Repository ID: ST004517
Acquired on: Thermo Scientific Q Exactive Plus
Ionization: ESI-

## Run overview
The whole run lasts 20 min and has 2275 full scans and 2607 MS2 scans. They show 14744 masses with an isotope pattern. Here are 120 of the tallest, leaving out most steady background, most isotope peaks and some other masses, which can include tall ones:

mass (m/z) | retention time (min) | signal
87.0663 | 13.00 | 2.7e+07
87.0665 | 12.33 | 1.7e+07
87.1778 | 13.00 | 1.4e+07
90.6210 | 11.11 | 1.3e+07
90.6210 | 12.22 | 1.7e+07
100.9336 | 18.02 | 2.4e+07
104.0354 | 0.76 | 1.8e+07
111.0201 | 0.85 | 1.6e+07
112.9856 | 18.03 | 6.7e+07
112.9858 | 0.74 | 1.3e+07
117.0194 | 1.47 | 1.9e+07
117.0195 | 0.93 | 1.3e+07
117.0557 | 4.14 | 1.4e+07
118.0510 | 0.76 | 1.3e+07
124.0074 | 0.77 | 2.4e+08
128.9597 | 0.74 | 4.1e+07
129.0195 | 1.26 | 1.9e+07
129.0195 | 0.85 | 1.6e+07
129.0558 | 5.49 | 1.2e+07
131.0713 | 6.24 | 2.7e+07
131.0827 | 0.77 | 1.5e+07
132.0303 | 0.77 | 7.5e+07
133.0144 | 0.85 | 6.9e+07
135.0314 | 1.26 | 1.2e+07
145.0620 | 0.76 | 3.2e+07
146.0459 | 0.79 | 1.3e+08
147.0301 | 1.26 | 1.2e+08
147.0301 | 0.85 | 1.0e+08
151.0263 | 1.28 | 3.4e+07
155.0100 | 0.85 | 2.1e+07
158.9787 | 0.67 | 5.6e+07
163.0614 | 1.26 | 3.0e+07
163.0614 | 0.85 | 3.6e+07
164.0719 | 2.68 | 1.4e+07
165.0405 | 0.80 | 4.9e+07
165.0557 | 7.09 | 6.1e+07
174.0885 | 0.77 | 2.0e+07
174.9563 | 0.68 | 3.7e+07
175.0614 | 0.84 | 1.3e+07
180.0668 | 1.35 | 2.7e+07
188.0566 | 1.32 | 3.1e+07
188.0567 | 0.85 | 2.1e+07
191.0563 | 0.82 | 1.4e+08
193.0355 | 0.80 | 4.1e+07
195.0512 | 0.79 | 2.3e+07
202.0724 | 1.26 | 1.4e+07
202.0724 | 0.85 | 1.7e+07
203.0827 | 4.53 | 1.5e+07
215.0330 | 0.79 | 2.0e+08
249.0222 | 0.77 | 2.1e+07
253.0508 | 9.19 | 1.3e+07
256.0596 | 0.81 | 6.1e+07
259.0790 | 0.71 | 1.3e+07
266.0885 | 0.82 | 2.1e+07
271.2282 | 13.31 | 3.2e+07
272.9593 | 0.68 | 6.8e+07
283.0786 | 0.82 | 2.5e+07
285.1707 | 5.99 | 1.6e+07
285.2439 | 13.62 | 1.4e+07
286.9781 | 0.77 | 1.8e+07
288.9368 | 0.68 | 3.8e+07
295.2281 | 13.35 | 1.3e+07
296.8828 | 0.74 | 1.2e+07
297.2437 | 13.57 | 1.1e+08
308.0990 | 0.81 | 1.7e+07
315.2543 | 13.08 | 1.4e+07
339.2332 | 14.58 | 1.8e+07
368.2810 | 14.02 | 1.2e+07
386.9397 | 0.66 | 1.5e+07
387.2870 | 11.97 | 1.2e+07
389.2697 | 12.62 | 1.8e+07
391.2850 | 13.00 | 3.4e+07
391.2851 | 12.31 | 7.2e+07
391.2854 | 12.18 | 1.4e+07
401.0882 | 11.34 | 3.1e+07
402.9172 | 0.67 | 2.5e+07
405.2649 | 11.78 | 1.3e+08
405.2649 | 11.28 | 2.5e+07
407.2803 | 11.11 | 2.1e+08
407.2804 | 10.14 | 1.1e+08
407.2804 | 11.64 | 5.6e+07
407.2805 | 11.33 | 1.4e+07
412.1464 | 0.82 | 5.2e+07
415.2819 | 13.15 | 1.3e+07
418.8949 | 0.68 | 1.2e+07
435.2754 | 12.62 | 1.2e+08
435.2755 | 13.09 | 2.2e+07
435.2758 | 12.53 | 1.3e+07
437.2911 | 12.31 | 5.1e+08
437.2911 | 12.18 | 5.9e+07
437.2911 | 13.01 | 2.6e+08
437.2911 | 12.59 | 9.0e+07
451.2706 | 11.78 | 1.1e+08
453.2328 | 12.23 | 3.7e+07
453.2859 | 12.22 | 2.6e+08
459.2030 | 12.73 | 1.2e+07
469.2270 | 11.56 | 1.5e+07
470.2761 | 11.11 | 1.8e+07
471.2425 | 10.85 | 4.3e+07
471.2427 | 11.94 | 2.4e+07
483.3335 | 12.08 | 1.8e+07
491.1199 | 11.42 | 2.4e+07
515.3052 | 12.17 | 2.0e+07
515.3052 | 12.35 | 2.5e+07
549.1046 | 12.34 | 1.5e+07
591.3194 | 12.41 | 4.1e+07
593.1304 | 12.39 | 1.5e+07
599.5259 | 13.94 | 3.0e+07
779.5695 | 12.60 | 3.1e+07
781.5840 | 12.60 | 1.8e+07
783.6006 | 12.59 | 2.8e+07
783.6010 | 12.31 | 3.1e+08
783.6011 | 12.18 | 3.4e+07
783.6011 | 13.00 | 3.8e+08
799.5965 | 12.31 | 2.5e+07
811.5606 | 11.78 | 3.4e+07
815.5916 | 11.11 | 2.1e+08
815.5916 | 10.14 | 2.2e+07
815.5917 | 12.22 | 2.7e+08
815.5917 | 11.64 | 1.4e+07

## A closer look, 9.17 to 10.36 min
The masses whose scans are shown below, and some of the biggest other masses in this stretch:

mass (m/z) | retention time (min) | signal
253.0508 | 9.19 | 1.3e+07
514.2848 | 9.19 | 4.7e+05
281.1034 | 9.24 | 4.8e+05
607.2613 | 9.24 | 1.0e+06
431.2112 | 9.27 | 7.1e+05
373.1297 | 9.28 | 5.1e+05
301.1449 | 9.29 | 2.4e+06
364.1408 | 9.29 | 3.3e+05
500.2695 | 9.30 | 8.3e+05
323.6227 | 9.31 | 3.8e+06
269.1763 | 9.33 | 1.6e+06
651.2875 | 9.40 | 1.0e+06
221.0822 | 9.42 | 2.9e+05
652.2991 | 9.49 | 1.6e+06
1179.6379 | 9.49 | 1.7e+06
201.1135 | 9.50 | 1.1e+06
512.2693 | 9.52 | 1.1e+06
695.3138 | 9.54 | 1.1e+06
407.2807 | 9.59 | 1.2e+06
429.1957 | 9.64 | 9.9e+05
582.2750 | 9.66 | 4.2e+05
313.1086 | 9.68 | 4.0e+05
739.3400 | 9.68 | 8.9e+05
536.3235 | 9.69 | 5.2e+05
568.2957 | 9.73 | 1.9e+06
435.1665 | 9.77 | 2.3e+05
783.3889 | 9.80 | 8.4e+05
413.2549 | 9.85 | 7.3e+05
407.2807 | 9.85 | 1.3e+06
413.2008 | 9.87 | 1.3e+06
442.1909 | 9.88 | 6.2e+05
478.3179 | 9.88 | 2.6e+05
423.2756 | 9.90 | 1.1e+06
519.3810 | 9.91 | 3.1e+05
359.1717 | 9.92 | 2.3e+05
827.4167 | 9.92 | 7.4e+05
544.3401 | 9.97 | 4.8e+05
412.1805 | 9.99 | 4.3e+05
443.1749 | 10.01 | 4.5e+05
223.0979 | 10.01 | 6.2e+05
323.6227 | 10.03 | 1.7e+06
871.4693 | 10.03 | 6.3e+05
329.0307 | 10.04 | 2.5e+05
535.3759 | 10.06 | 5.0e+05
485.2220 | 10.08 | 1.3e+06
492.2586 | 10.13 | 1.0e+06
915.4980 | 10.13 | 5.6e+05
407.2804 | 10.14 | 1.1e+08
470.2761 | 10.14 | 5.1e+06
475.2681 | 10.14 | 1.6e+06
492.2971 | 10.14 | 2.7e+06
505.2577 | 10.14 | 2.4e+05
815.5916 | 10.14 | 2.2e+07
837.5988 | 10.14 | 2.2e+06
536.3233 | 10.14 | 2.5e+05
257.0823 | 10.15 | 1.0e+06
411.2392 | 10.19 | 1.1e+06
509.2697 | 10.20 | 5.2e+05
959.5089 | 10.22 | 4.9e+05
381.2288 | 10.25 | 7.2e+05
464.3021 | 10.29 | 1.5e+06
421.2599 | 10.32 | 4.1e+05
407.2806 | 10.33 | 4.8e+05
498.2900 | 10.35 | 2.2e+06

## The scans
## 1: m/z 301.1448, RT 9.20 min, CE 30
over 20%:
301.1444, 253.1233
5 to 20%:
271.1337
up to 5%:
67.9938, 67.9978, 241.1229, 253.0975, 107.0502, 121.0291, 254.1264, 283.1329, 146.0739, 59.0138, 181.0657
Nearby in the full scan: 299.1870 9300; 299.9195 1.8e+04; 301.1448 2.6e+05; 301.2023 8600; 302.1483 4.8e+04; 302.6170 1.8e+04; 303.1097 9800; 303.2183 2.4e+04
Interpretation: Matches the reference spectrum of Enterodiol. Formula C18H22O4, ion [M-H]-, structure OCC(Cc1cccc(O)c1)C(CO)Cc1cccc(O)c1.
Annotated peaks: 301.1444 C18H21O4- precursor; 283.1329 C18H19O3- (loss of H2O); 271.1337 C17H19O3- (loss of CH2O); 253.1233 C17H17O2- (loss of CH4O2); 241.1229 C16H17O2- (loss of C2H4O2); 121.0291 C7H5O2- (loss of C11H16O2); 107.0502 C7H7O- (*Cc1cccc(O)c1)

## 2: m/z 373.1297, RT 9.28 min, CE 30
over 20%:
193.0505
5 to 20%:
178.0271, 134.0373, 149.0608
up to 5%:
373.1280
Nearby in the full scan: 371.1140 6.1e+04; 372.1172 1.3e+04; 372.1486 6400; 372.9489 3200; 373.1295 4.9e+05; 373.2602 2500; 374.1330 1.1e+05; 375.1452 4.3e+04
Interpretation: Ion C20H21O7-, likely [M-H]- of C20H22O7; structure open. Class: Cinnamic acids and derivatives.
Annotated peaks: 373.1280 C20H21O7- precursor; 193.0505 C10H9O4- (loss of C10H12O3); 178.0271 C9H6O4-•; 149.0608 C9H9O2-; 134.0373 C8H6O2-•

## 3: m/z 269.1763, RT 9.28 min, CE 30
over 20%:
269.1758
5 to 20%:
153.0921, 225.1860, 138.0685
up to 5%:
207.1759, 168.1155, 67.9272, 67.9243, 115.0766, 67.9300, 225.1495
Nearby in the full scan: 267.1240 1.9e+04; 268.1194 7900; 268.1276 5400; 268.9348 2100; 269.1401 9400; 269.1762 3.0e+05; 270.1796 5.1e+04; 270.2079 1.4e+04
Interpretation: Ion C15H25O4-, likely [M-H]- of C15H26O4; structure open.
Annotated peaks: 269.1758 C15H25O4- precursor; 225.1860 C14H25O2- (loss of CO2); 225.1495 C13H21O3- (loss of C2H4O); 207.1759 C14H23O- (loss of CH2O3); 153.0921 C9H13O2- (loss of C6H12O2); 138.0685 C8H10O2-•; 115.0766 C6H11O2- (loss of C9H14O2)

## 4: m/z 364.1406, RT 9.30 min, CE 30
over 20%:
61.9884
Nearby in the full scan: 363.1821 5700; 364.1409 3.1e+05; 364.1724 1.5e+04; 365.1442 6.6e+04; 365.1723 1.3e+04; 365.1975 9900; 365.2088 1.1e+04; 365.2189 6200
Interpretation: Elutes with scan 1, and the two masses fit one molecule, C18H22O4, as [M-H]- there and [M+NO3]- here. So this ion is probably C18H22NO7-.

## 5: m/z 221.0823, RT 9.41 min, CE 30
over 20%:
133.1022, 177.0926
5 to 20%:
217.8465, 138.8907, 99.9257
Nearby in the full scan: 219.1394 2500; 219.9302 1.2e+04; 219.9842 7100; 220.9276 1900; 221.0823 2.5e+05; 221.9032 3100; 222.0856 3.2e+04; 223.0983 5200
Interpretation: Ion C12H13O4-, likely [M-H]- of C12H14O4; structure open. Class: Benzene and substituted derivatives.
Annotated peaks: 177.0926 C11H13O2- (loss of CO2); 133.1022 C10H13- (loss of C2O4)
Candidates for C12H14O4 [M-H]-, with the chance of each: Cc1c(C)c(C(=O)O)c(C)c(C)c1C(=O)O (0.14); none of these (0.86)

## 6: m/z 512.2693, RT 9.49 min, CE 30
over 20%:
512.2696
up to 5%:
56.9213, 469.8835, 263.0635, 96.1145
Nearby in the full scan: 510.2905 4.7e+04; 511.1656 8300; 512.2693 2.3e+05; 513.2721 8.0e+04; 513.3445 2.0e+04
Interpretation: Tentative composition C26H42NO7S-.

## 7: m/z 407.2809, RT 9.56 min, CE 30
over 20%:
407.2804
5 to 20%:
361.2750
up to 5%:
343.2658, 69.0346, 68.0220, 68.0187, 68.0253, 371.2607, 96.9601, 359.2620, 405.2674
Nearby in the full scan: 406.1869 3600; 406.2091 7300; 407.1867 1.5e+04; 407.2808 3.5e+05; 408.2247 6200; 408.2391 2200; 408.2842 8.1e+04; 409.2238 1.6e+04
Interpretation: Ion formula C24H39O5-; adduct and structure open. Class: Steroids and steroid derivatives.
Annotated peaks: 407.2804 C24H39O5- precursor; 361.2750 C23H37O3- (loss of CH2O2); 69.0346 C4H5O-

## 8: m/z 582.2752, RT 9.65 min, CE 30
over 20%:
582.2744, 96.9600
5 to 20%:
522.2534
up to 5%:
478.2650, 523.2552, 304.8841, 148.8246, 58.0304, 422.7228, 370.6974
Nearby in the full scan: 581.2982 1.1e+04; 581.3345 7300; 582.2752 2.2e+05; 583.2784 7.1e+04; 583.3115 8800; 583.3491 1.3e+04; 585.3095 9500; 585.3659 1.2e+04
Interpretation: Tentative composition C29H44NO9S-.
Annotated peaks: 582.2744 C29H44NO9S- precursor; 522.2534 C27H40NO7S- (loss of C2H4O2); 96.9600 HO4S-

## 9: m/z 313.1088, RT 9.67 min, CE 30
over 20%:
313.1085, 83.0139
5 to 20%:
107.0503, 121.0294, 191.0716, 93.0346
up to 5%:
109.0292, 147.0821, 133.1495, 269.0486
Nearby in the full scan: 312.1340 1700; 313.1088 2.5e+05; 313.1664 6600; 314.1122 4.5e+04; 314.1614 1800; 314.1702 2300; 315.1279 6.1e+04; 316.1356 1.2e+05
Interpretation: Ion formula C18H17O5-; adduct and structure open. Class: Furanoid lignans.
Annotated peaks: 313.1085 C18H17O5- precursor; 191.0716 C11H11O3- (loss of C7H6O2); 147.0821 C10H11O- (loss of C8H6O4); 121.0294 C7H5O2- (loss of C11H12O3); 109.0292 C6H5O2-; 107.0503 C7H7O-; 93.0346 C6H5O-; 83.0139 C4H3O2-

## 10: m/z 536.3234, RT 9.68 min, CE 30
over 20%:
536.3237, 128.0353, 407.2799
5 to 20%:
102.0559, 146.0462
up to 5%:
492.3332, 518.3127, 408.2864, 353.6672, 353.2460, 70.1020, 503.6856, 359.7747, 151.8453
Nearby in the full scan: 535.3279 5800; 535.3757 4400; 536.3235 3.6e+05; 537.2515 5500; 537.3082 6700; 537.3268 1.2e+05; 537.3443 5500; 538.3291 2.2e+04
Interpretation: Ion formula C29H46NO8-; adduct and structure open.
Annotated peaks: 536.3237 C29H46NO8- precursor; 518.3127 C29H44NO7- (loss of H2O); 492.3332 C28H46NO6- (loss of CO2); 407.2799 C24H39O5- (loss of C5H7NO3); 146.0462 C5H8NO4-; 128.0353 C5H6NO3-; 102.0559 C4H8NO2-

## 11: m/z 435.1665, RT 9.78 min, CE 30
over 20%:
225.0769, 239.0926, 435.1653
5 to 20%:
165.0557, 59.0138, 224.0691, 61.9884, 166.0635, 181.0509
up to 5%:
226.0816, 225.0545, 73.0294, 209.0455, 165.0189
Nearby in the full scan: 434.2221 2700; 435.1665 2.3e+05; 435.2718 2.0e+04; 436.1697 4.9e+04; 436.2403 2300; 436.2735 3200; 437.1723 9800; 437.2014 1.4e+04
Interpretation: Tentative composition C22H27O9-.
Annotated peaks: 435.1653 C22H27O9- precursor; 239.0926 C12H15O5- (loss of C10H12O4); 225.0769 C11H13O5-; 224.0691 C11H12O5-•; 209.0455 C10H9O5-; 181.0509 C9H9O4-; 166.0635 C9H10O3-•; 165.0557 C9H9O3-; 73.0294 C3H5O2-; 59.0138 C2H3O2-

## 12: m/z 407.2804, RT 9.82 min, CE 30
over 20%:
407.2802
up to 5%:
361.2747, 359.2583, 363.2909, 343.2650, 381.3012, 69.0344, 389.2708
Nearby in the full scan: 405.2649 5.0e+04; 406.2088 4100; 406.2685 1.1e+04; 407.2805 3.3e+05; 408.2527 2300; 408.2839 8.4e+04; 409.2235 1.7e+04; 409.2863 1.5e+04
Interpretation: Ion formula C24H39O5-; adduct and structure open. Class: Steroids and steroid derivatives.
Annotated peaks: 407.2802 C24H39O5- precursor; 363.2909 C23H39O3- (loss of CO2); 361.2747 C23H37O3- (loss of CH2O2); 359.2583 C23H35O3- (loss of CH4O2); 343.2650 C23H35O2- (loss of CH2O2 + H2O); 69.0344 C4H5O-

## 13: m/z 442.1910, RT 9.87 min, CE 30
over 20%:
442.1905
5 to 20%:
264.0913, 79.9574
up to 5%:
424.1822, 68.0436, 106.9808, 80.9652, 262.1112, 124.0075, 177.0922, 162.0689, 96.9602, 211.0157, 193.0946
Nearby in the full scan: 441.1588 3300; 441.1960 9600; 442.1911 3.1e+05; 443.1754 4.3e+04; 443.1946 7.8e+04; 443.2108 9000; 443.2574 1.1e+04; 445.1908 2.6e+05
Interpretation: Ion C21H32NO7S-, likely [M-H]- of C21H33NO7S; structure open.
Annotated peaks: 442.1905 C21H32NO7S- precursor; 264.0913 C10H18NO5S- (loss of C11H14O2); 262.1112 C11H20NO4S- (loss of C10H12O3); 177.0922 C11H13O2-; 162.0689 C10H10O2-•; 124.0075 C2H6NO3S-; 106.9808 C2H3O3S-; 96.9602 HO4S-; 80.9652 HO3S-

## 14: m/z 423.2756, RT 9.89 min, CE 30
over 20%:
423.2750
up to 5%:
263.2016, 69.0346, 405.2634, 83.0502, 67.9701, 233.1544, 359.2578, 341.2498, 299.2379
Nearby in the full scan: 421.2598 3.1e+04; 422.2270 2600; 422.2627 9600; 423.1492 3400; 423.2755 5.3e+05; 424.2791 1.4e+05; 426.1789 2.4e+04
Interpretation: Ion formula C24H39O6-; adduct and structure open. Class: Steroids and steroid derivatives.
Annotated peaks: 423.2750 C24H39O6- precursor; 405.2634 C24H37O5- (loss of H2O); 299.2379 C21H31O- (loss of C3H8O5); 263.2016 C17H27O2- (loss of C7H12O4); 233.1544 C15H21O2- (loss of C9H18O4); 83.0502 C5H7O-; 69.0346 C4H5O-

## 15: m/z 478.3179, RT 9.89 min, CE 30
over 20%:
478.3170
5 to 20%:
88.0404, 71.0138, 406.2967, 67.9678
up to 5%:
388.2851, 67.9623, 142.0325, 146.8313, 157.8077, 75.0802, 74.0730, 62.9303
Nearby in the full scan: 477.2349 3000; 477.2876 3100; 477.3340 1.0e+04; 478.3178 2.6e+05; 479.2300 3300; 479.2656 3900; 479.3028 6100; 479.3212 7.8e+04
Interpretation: Ion formula C27H44NO6-; adduct and structure open. Class: Steroids and steroid derivatives.
Annotated peaks: 478.3170 C27H44NO6- precursor; 406.2967 C24H40NO4- (loss of C3H4O2); 388.2851 C24H38NO3- (loss of C3H6O3); 88.0404 C3H6NO2-; 71.0138 C3H3O2-

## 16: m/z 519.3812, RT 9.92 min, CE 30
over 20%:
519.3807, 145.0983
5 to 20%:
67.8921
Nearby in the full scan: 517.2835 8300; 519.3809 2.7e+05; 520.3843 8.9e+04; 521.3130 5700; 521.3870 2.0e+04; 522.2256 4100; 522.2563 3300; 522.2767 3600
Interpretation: Ion C30H51N2O5-, likely [M-H]- of C30H52N2O5; structure open. Class: Steroids and steroid derivatives.
Annotated peaks: 519.3807 C30H51N2O5- precursor; 145.0983 C6H13N2O2-
Candidates for C30H52N2O5 [M-H]-, with the chance of each: Lys-HDCA, CC(CCC(=O)NC(CCCCN)C(=O)O)C1CCC2C3CC(O)C4CC(O)CCC4(C)C3CCC12C (in silico) (0.12); CC(CCC(=O)NCCCCC(N)C(=O)O)C1CCC2C3CCC4CC(O)CCC4(C)C3CC(O)C12C (0.08); Lys-CDCA, CC(CCC(=O)NC(CCCCN)C(=O)O)C1CCC2C3C(O)CC4CC(O)CCC4(C)C3CCC12C (0.06); Lys-DCA, CC(CCC(=O)NC(CCCCN)C(=O)O)C1CCC2C3CCC4CC(O)CCC4(C)C3CC(O)C12C (0.04); none of these (0.70)

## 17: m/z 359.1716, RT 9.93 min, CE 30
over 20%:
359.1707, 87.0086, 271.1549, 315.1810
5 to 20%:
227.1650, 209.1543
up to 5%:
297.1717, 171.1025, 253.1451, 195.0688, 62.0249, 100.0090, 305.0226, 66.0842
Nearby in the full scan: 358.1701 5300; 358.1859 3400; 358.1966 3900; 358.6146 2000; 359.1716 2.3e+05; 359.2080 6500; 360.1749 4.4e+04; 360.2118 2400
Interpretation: Ion C17H27O8-, likely [M-H]- of C17H28O8; structure open.
Annotated peaks: 359.1707 C17H27O8- precursor; 315.1810 C16H27O6- (loss of CO2); 271.1549 C14H23O5- (loss of C3H4O3); 253.1451 C14H21O4- (loss of C3H6O4); 227.1650 C13H23O3- (loss of C4H4O5); 209.1543 C13H21O2- (loss of C4H6O6); 171.1025 C9H15O3- (loss of C8H12O5); 87.0086 C3H3O3-

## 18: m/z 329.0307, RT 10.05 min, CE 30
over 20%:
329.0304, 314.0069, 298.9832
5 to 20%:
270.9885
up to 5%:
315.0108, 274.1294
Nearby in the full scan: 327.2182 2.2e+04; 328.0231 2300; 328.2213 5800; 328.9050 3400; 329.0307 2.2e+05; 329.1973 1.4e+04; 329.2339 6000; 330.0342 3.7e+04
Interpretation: Ion C16H9O8-, likely [M-H]- of C16H10O8; structure open.
Candidates for C16H10O8 [M-H]-, with the chance of each: COc1c(O)cc2c(=O)oc3c(OC)c(O)cc4c(=O)oc1c2c34 (0.08); 3,4'-Di-O-methylellagic acid, COc1cc2c(=O)oc3c(OC)c(O)cc4c(=O)oc(c1O)c2c34 (0.07); 2,3-Di-O-methylellagic acid, COc1cc2c(=O)oc3c(O)c(O)cc4c(=O)oc(c1OC)c2c34 (0.06); 4,4'-Di-O-methylellagic acid, COc1cc2c(=O)oc3c(O)c(OC)cc4c(=O)oc(c1O)c2c34 (0.03); none of these (0.76)

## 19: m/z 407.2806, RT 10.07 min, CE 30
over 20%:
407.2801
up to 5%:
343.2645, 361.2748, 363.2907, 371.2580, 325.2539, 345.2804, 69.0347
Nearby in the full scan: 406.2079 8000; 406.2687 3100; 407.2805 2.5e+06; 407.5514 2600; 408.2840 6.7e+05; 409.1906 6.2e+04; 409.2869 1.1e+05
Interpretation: Ion formula C24H39O5-; adduct and structure open. Class: Steroids and steroid derivatives.
Annotated peaks: 407.2801 C24H39O5- precursor; 371.2580 C24H35O3- (loss of 2 H2O); 363.2907 C23H39O3- (loss of CO2); 361.2748 C23H37O3- (loss of CH2O2); 345.2804 C23H37O2- (loss of CH2O3); 343.2645 C23H35O2- (loss of CH2O2 + H2O); 325.2539 C23H33O-; 69.0347 C4H5O-

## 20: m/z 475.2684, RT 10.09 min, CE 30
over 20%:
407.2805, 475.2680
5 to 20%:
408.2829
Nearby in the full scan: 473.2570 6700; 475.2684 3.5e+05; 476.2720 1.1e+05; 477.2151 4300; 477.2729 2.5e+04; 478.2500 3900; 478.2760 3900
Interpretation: Comes out with scan 19, and the two masses fit one molecule, C24H40O5, as [M-H]- there and [M-H+HCOONa]- here. The ion is then C25H40NaO7-.
Annotated peaks: 475.2680 C25H40NaO7- precursor; 407.2805 C24H39O5- (loss of CHNaO2)

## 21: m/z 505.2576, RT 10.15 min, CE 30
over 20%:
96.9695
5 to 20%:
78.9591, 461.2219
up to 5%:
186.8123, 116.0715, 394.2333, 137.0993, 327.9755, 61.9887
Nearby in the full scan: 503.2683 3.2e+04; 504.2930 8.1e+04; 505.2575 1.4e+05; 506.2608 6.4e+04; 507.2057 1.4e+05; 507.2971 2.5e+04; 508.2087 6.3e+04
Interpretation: Tentative composition C24H42O9P-.
Annotated peaks: 96.9695 H2O4P-; 78.9591 O3P-

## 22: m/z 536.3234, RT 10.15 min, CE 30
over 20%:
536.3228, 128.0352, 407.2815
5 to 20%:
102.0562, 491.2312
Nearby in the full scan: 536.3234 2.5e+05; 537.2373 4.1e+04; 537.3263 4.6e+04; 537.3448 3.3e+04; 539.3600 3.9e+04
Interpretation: Ion formula C29H46NO8-; adduct and structure open. Class: Steroids and steroid derivatives.
Annotated peaks: 536.3228 C29H46NO8- precursor; 128.0352 C5H6NO3-; 102.0562 C4H8NO2-

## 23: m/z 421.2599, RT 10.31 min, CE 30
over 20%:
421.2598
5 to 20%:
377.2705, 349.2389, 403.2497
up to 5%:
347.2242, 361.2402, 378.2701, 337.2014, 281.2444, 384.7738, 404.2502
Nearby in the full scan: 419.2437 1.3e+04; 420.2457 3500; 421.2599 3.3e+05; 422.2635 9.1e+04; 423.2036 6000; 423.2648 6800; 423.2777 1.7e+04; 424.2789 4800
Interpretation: Ion formula C24H37O6-; adduct and structure open.
Annotated peaks: 421.2598 C24H37O6- precursor; 403.2497 C24H35O5- (loss of H2O); 377.2705 C23H37O4- (loss of CO2); 349.2389 C21H33O4- (loss of C3H4O2); 337.2014 C19H29O5- (loss of C5H8O)

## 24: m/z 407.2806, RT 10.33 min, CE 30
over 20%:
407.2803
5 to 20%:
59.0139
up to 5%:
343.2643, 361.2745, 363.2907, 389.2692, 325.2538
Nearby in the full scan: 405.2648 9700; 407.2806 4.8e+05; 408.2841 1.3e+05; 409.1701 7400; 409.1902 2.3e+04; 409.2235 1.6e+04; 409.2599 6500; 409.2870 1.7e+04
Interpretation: Ion formula C24H39O5-; adduct and structure open. Class: Steroids and steroid derivatives.
Annotated peaks: 407.2803 C24H39O5- precursor; 389.2692 C24H37O4- (loss of H2O); 363.2907 C23H39O3- (loss of CO2); 361.2745 C23H37O3- (loss of CH2O2); 343.2643 C23H35O2- (loss of CH2O2 + H2O); 325.2538 C23H33O-; 59.0139 C2H3O2-

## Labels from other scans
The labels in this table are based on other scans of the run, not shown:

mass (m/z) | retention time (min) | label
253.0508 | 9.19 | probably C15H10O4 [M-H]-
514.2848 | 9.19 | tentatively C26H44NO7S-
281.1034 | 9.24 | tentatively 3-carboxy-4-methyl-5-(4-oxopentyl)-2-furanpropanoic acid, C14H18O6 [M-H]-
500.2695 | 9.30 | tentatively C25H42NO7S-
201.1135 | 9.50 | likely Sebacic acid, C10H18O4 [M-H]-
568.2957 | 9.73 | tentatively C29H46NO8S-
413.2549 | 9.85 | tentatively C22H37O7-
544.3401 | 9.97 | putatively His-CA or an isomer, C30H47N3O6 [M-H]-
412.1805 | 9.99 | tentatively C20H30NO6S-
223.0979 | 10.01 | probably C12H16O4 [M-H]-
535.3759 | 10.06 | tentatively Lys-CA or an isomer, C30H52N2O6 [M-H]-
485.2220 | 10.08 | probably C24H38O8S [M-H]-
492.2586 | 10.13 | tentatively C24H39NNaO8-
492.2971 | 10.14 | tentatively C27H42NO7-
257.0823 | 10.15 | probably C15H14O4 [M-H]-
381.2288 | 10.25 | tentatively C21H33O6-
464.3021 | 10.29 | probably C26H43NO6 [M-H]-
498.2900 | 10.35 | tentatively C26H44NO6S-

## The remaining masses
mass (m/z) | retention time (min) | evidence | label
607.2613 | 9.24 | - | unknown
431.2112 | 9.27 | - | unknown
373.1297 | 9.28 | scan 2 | probably C20H22O7 [M-H]-
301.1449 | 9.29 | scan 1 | putatively Enterodiol, C18H22O4 [M-H]-
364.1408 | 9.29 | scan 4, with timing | probably [M+NO3]- of the molecule that gives 301.1449 (putatively Enterodiol)
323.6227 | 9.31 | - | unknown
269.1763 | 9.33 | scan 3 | probably C15H26O4 [M-H]-
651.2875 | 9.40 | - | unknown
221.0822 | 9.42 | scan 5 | probably C12H14O4 [M-H]-
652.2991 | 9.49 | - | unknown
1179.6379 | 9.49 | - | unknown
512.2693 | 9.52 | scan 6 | tentatively C26H42NO7S-
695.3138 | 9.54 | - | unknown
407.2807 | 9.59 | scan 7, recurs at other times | C24H39O5- (perhaps background, or a peak's tail)
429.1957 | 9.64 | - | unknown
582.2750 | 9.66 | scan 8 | tentatively C29H44NO9S-
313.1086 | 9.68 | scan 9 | C18H17O5-
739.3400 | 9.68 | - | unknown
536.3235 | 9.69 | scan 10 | C29H46NO8-
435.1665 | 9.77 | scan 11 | tentatively C22H27O9-
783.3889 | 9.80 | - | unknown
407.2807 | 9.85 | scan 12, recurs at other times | C24H39O5- (perhaps background, or a peak's tail)
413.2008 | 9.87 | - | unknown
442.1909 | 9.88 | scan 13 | probably C21H33NO7S [M-H]-
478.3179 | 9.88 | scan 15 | C27H44NO6-
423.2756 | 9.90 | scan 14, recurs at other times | C24H39O6- (perhaps background, or a peak's tail)
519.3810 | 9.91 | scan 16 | probably C30H52N2O5 [M-H]-
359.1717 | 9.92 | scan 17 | probably C17H28O8 [M-H]-
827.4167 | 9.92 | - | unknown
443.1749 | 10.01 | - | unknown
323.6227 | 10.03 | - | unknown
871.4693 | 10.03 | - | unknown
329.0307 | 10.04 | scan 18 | probably C16H10O8 [M-H]-
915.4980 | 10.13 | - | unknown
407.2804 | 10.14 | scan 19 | C24H39O5-, which with 470.2761 and 475.2681 fits [M-H]- of C24H40O5
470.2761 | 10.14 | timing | probably [M+NO3]- of the molecule that gives 407.2804 (C24H40O5)
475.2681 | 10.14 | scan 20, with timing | probably [M-H+HCOONa]- of the molecule that gives 407.2804 (C24H40O5)
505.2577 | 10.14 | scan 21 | tentatively C24H42O9P-
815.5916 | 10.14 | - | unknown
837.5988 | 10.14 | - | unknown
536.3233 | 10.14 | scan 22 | C29H46NO8-
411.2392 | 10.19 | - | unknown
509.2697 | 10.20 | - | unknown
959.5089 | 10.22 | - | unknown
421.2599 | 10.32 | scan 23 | C24H37O6-
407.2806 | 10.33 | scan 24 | C24H39O5-

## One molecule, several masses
- At 9.29 min, 2 masses probably come from one molecule, putatively Enterodiol (C18H22O4): 301.1449 [M-H]- and 364.1408 [M+NO3]-.
- At 10.14 min, 3 masses probably come from one molecule, C24H40O5: 407.2804 [M-H]-, 470.2761 [M+NO3]- and 475.2681 [M-H+HCOONa]-.